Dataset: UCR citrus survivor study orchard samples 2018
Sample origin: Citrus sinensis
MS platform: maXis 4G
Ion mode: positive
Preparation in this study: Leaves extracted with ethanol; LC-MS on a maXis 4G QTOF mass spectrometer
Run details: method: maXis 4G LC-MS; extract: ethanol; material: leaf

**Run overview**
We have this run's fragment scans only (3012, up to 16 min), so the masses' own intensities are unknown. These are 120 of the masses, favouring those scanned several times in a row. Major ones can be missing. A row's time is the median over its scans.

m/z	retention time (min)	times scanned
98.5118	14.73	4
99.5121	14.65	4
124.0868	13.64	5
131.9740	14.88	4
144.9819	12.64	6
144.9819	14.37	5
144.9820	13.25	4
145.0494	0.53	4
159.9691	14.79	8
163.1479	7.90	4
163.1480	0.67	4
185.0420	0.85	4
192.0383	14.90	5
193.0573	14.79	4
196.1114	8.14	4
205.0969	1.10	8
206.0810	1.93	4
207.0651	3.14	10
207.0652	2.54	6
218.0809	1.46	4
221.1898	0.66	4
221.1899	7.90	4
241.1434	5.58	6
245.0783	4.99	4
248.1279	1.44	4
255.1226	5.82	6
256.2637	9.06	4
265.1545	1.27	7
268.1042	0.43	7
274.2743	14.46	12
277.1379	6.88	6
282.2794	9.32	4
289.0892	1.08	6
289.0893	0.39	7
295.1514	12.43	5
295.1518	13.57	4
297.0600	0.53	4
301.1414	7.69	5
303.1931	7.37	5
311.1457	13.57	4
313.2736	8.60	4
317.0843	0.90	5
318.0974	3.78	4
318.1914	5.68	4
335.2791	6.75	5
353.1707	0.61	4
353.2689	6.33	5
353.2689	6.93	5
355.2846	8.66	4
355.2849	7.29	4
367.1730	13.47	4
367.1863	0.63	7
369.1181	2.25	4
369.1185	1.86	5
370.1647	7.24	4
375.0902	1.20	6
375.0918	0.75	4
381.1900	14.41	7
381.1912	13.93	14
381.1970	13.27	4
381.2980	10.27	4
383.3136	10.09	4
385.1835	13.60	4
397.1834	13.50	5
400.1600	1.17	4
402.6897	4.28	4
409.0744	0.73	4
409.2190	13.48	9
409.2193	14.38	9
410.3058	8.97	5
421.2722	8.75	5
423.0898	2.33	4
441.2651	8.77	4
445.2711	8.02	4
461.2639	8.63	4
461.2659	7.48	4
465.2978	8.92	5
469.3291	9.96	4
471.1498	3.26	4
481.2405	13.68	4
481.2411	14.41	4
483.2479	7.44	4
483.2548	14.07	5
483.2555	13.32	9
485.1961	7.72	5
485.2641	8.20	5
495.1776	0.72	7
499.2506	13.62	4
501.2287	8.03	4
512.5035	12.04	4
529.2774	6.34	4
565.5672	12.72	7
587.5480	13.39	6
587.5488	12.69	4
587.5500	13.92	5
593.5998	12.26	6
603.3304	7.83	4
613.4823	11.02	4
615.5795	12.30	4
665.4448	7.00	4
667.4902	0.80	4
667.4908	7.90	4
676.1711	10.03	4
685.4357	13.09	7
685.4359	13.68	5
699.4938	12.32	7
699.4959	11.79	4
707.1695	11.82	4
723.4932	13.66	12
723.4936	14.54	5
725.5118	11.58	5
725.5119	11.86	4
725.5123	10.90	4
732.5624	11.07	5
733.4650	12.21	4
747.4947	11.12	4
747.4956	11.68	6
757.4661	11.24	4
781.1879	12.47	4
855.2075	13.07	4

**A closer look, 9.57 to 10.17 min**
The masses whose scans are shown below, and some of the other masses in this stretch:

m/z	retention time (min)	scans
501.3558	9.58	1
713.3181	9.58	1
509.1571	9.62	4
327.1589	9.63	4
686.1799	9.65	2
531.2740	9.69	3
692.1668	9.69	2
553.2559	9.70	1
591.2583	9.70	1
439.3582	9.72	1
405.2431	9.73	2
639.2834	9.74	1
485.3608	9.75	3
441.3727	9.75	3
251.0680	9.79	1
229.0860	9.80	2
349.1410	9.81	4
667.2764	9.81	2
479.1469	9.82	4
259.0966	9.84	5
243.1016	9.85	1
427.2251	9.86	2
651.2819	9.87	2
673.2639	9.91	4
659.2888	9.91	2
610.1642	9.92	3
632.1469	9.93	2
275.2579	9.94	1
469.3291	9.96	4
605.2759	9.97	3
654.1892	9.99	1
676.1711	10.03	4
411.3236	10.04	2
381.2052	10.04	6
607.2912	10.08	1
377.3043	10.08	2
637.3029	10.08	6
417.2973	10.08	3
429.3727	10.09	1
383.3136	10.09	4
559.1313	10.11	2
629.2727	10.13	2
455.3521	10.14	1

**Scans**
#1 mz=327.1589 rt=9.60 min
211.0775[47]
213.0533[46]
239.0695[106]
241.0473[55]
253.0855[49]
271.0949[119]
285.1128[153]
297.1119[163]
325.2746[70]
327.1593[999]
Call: Ion C20H23O4+, likely [M+H]+ of C20H22O4; structure open. (p = 0.96).
Structure candidates for C20H22O4 [M+H]+, most likely first: Dentatin, C=CC(C)(C)c1c2c(c(OC)c3ccc(=O)oc13)C=CC(C)(C)O2, p=29% | C=CC(C)(C)c1c(OC)c2c(c3ccc(=O)oc13)OC(C)(C)C=C2, p=17% | something else, p=54%

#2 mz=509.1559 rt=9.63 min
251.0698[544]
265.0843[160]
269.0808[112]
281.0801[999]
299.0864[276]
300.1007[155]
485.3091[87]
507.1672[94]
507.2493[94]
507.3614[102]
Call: Best ion formula, uncertain: C29H26NaO7+. This scan alone may not settle the call. (p = 0.71)

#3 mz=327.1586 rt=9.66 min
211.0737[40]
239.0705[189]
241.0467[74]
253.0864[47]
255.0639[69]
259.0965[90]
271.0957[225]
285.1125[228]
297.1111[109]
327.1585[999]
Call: Ion C20H23O4+, likely [M+H]+ of C20H22O4; structure open. (p = 0.98).
Structure candidates for C20H22O4 [M+H]+, most likely first: Dentatin, C=CC(C)(C)c1c2c(c(OC)c3ccc(=O)oc13)C=CC(C)(C)O2, p=29% | C=CC(C)(C)c1c(OC)c2c(c3ccc(=O)oc13)OC(C)(C)C=C2, p=17% | something else, p=54%

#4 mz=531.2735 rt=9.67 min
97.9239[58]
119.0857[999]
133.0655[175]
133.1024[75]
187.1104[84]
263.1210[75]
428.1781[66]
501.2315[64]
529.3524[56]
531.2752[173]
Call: Best ion formula, uncertain: C29H35F4N4O+. This scan alone may not settle the call. (p = 0.82)

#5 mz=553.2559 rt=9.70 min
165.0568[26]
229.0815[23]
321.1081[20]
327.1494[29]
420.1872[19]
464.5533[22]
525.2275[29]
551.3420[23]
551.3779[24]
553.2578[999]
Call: Best ion formula, uncertain: C29H34F4N4NaO+. This ion alone may not settle the call.

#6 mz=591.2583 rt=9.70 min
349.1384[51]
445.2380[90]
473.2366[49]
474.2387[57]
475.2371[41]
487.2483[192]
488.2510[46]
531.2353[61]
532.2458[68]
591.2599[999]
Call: Precursor loses C2H4O2 to 531.2353. Formula: undetermined. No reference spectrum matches.

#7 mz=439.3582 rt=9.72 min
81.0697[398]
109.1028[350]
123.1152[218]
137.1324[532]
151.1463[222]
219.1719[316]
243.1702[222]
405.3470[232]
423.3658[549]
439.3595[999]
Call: Low-mass fragments fit 137.1324 C10H17+, 81.0697 C6H9+. Formula: undetermined. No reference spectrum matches.

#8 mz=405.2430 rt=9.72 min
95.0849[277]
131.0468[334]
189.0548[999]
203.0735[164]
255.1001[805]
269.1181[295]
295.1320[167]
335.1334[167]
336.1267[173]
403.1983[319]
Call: Low-mass fragments fit 95.0849 C7H11+. Formula: undetermined. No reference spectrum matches.

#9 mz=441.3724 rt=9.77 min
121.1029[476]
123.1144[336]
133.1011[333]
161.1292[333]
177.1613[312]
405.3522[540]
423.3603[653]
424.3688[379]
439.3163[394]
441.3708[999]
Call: Precursor loses H2O to 423.3603. Composition C30H49O2+; not identified further.

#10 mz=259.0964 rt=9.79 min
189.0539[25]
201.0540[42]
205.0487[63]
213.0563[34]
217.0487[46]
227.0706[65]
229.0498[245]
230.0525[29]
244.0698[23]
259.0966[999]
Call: Ion C15H15O4+, likely [M+H]+ of C15H14O4; structure open. (p = 0.91). Likely class: Coumarins and derivatives.
Structure candidates for C15H14O4 [M+H]+, most likely first: Xanthoxyletin, COc1c2c(cc3oc(=O)ccc13)OC(C)(C)C=C2, p=24% | 5-Methoxyseselin, COc1cc2c(c3oc(=O)ccc13)C=CC(C)(C)O2, p=7% | something else, p=69%

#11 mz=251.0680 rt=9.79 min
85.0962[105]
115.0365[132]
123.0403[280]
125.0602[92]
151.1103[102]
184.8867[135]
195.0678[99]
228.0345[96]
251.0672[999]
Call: Composition C14H12NaO3+; not identified further. This ion alone may not settle the call.

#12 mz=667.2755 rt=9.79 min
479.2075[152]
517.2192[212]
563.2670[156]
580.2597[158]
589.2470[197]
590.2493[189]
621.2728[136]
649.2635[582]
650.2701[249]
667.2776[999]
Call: Precursor loses H2O to 649.2635. Ion C37H39N4O8+, likely [M+H]+ of C37H38N4O8; structure open. (p = 0.86).
Structure candidates for C37H38N4O8 [M+H]+, most likely first: C=Cc1c(CO)c2cc3nc(c4c5[nH]c(cc6nc(cc1[nH]2)C(C=O)=C6CC)c(C)c5C(=O)C4(OC)C(=O)OC)C(CCC(=O)OC)C3C (in silico), p=8% | C=Cc1c(C)c2cc3nc(c4c5[nH]c(cc6nc(cc1[nH]2)C(C=O)=C6CC)c(CO)c5C(=O)C4(OC)C(=O)OC)C(CCC(=O)OC)C3C (in silico), p=3% | something else, p=89%

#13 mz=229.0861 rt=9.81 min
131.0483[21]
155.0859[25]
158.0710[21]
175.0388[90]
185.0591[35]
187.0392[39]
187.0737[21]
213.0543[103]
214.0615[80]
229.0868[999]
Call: Ion C14H13O3+, likely [M+H]+ of C14H12O3; structure open. (p = 0.95).
Structure candidates for C14H12O3 [M+H]+, most likely first: Seselin, CC1(C)C=Cc2c(ccc3ccc(=O)oc23)O1, p=19% | Xanthyletin, CC1(C)C=Cc2cc3ccc(=O)oc3cc2O1, p=11% | something else, p=70%

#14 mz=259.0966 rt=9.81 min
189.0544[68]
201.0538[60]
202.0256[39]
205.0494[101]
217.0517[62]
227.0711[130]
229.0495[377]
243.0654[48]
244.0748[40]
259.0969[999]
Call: Ion C15H15O4+, likely [M+H]+ of C15H14O4; structure open. (p = 0.90). Likely class: Coumarins and derivatives.
Structure candidates for C15H14O4 [M+H]+, most likely first: Xanthoxyletin, COc1c2c(cc3oc(=O)ccc13)OC(C)(C)C=C2, p=24% | 5-Methoxyseselin, COc1cc2c(c3oc(=O)ccc13)C=CC(C)(C)O2, p=7% | something else, p=69%

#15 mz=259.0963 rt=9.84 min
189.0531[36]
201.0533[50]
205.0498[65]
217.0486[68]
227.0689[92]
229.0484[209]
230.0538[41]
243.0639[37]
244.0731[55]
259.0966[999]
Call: Ion C15H15O4+, likely [M+H]+ of C15H14O4; structure open. (p = 0.91). Likely class: Coumarins and derivatives.
Structure candidates for C15H14O4 [M+H]+, most likely first: Xanthoxyletin, COc1c2c(cc3oc(=O)ccc13)OC(C)(C)C=C2, p=24% | 5-Methoxyseselin, COc1cc2c(c3oc(=O)ccc13)C=CC(C)(C)O2, p=7% | something else, p=69%

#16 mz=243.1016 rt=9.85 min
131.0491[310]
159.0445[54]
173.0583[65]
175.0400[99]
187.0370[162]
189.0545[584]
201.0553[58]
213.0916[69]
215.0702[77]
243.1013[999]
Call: Precursor loses C2H4 to 215.0702, CH2O to 213.0916. Ion C15H15O3+, likely [M+H]+ of C15H14O3; structure open. This scan alone may not settle the call. (p = 0.75).
Structure candidates, most likely first: Micromarin F, COc1ccc2ccc(=O)oc2c1CC=C(C)CO as [M+H-H2O]+, p=4% | Auraptenol, C=C(C)C(O)Cc1c(OC)ccc2ccc(=O)oc12 as [M+H-H2O]+, p=3% | Meranzin, COc1ccc2ccc(=O)oc2c1CC(O)C(C)(C)O as [M+H-2H2O]+, p=3% | something else, p=90%

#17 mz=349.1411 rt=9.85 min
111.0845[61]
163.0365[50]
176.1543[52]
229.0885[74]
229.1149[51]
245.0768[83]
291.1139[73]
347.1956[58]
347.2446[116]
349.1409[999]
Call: Best ion formula, uncertain: C20H22NaO4+. This scan alone may not settle the call.

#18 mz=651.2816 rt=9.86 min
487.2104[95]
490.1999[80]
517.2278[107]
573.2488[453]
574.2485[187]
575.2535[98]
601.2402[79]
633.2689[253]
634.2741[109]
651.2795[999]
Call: Precursor loses H2O to 633.2689. Best ion formula, uncertain: C37H39N4O7+. (p = 0.80)

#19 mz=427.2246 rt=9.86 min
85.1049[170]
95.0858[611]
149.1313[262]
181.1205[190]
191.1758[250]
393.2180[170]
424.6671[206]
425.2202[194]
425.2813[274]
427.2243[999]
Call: Low-mass fragments fit 95.0858 C7H11+. Formula: undetermined. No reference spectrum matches.

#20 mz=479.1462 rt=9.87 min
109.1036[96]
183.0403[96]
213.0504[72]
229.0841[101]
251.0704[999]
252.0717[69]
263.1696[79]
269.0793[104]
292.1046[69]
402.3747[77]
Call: Best ion formula, uncertain: C28H24NaO6+. (p = 0.58)

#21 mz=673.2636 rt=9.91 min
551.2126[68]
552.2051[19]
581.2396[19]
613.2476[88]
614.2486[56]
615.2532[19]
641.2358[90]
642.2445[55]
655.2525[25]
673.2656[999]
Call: Precursor loses H2O to 655.2525, CH4O to 641.2358. Formula: undetermined. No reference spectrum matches.

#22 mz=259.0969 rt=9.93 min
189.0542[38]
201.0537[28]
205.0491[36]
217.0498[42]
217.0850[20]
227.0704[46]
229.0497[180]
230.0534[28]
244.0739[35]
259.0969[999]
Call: Composition C15H15O4+; not identified further. (p = 1.00) Likely class: Coumarins and derivatives.

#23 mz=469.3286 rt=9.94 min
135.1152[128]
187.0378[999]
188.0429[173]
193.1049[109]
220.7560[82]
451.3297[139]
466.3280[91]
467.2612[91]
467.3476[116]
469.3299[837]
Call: Best ion formula, uncertain: C28H46NaO4+.

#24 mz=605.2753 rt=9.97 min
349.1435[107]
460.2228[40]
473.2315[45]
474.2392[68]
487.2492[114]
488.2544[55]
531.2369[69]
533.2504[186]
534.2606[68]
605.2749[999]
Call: Precursor loses C5H8O4 to 473.2315. Formula: undetermined. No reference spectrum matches.

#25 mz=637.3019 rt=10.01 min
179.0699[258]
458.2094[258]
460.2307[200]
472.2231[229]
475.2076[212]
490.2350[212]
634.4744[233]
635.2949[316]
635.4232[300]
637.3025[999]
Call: Best ion formula, uncertain: C37H41N4O6+. This scan alone may not settle the call. (p = 0.80)

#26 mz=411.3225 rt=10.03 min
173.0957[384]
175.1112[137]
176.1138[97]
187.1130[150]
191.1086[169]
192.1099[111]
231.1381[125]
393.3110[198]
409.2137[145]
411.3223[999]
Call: Precursor loses H2O to 393.3110. Formula: undetermined. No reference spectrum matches.

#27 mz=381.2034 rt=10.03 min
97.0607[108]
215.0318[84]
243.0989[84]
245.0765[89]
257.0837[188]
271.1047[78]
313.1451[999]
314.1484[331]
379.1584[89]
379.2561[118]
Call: Best ion formula, uncertain: C22H30NaO4+. This scan alone may not settle the call.

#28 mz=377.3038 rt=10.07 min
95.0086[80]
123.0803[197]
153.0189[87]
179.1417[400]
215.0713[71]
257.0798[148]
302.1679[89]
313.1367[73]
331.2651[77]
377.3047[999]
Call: Composition C24H41O3+; not identified further. This scan alone may not settle the call.

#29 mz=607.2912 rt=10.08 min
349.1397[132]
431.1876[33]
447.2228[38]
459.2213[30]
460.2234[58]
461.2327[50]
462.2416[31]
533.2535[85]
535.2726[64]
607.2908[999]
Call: Precursor loses C6H10O4 to 461.2327. Ion C36H39N4O5+, likely [M+H]+ of C36H38N4O5; structure open. (p = 0.76) Likely class: Tetrapyrroles and derivatives. This scan alone may not settle the call.

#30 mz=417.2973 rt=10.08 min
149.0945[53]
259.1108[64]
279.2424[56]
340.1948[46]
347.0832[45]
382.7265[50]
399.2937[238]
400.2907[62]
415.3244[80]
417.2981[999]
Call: Best ion formula, uncertain: C24H42NaO4+. This scan alone may not settle the call.

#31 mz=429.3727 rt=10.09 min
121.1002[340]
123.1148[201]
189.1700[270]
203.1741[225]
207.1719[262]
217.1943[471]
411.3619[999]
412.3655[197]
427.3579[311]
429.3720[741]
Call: Precursor loses H2O to 411.3619. Composition C29H49O2+; not identified further. Some main peaks are unassigned, so the spectrum may be mixed.

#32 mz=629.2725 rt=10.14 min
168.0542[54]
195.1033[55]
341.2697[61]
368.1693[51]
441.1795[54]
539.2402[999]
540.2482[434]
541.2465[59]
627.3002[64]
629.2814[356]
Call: Appears at about the same time as scan 29, and together they fit one molecule, C36H38N4O5, as [M+H]+ there and [M+Na]+ here. The ion is then C36H38N4NaO5+.

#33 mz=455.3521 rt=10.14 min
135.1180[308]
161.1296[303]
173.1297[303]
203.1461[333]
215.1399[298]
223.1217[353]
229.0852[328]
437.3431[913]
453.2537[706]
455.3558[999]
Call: Formula: undetermined. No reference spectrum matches.

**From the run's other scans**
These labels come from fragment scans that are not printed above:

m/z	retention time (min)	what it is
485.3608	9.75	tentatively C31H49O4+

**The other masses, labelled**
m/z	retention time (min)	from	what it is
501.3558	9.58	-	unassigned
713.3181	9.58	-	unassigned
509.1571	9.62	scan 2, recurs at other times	tentatively C29H26NaO7+ (perhaps background, or a peak's tail)
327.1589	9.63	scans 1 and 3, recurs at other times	probably C20H22O4 [M+H]+ (perhaps background, or a peak's tail)
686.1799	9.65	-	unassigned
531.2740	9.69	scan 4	tentatively C29H35F4N4O+
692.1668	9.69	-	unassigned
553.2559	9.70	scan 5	tentatively C29H34F4N4NaO+
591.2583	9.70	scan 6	unassigned
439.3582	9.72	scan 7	unassigned
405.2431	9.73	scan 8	unassigned
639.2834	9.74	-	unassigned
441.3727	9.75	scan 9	probably C30H49O2+
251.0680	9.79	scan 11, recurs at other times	probably C14H12NaO3+ (perhaps background, or a peak's tail)
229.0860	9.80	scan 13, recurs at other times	probably C14H12O3 [M+H]+ (perhaps background, or a peak's tail)
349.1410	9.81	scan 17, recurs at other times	tentatively C20H22NaO4+ (perhaps background, or a peak's tail)
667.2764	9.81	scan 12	probably C37H38N4O8 [M+H]+
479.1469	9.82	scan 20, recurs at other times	tentatively C28H24NaO6+ (perhaps background, or a peak's tail)
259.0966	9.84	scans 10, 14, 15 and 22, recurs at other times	probably C15H14O4 [M+H]+ (perhaps background, or a peak's tail)
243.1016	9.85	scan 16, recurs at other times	probably C15H14O3 [M+H]+ (perhaps background, or a peak's tail)
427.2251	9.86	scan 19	unassigned
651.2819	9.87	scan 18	tentatively C37H39N4O7+
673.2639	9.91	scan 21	unassigned
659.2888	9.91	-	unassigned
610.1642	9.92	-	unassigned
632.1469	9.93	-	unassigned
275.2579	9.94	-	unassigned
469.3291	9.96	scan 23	tentatively C28H46NaO4+
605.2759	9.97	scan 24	unassigned
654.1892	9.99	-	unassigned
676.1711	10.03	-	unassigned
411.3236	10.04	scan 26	unassigned
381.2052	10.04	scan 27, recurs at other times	tentatively C22H30NaO4+ (perhaps background, or a peak's tail)
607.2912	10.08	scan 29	probably C36H38N4O5 [M+H]+
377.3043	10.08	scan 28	probably C24H41O3+
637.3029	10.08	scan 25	tentatively C37H41N4O6+
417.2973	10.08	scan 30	tentatively C24H42NaO4+
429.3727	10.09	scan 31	probably C29H49O2+ (the spectrum may be mixed)
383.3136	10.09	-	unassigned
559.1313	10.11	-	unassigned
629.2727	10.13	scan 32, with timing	probably [M+Na]+ of the molecule that gives 607.2912 (C36H38N4O5)
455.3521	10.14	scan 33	unassigned

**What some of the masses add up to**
- At 10.08 min, 2 masses probably come from one molecule, C36H38N4O5: 607.2912 [M+H]+ and 629.2727 [M+Na]+.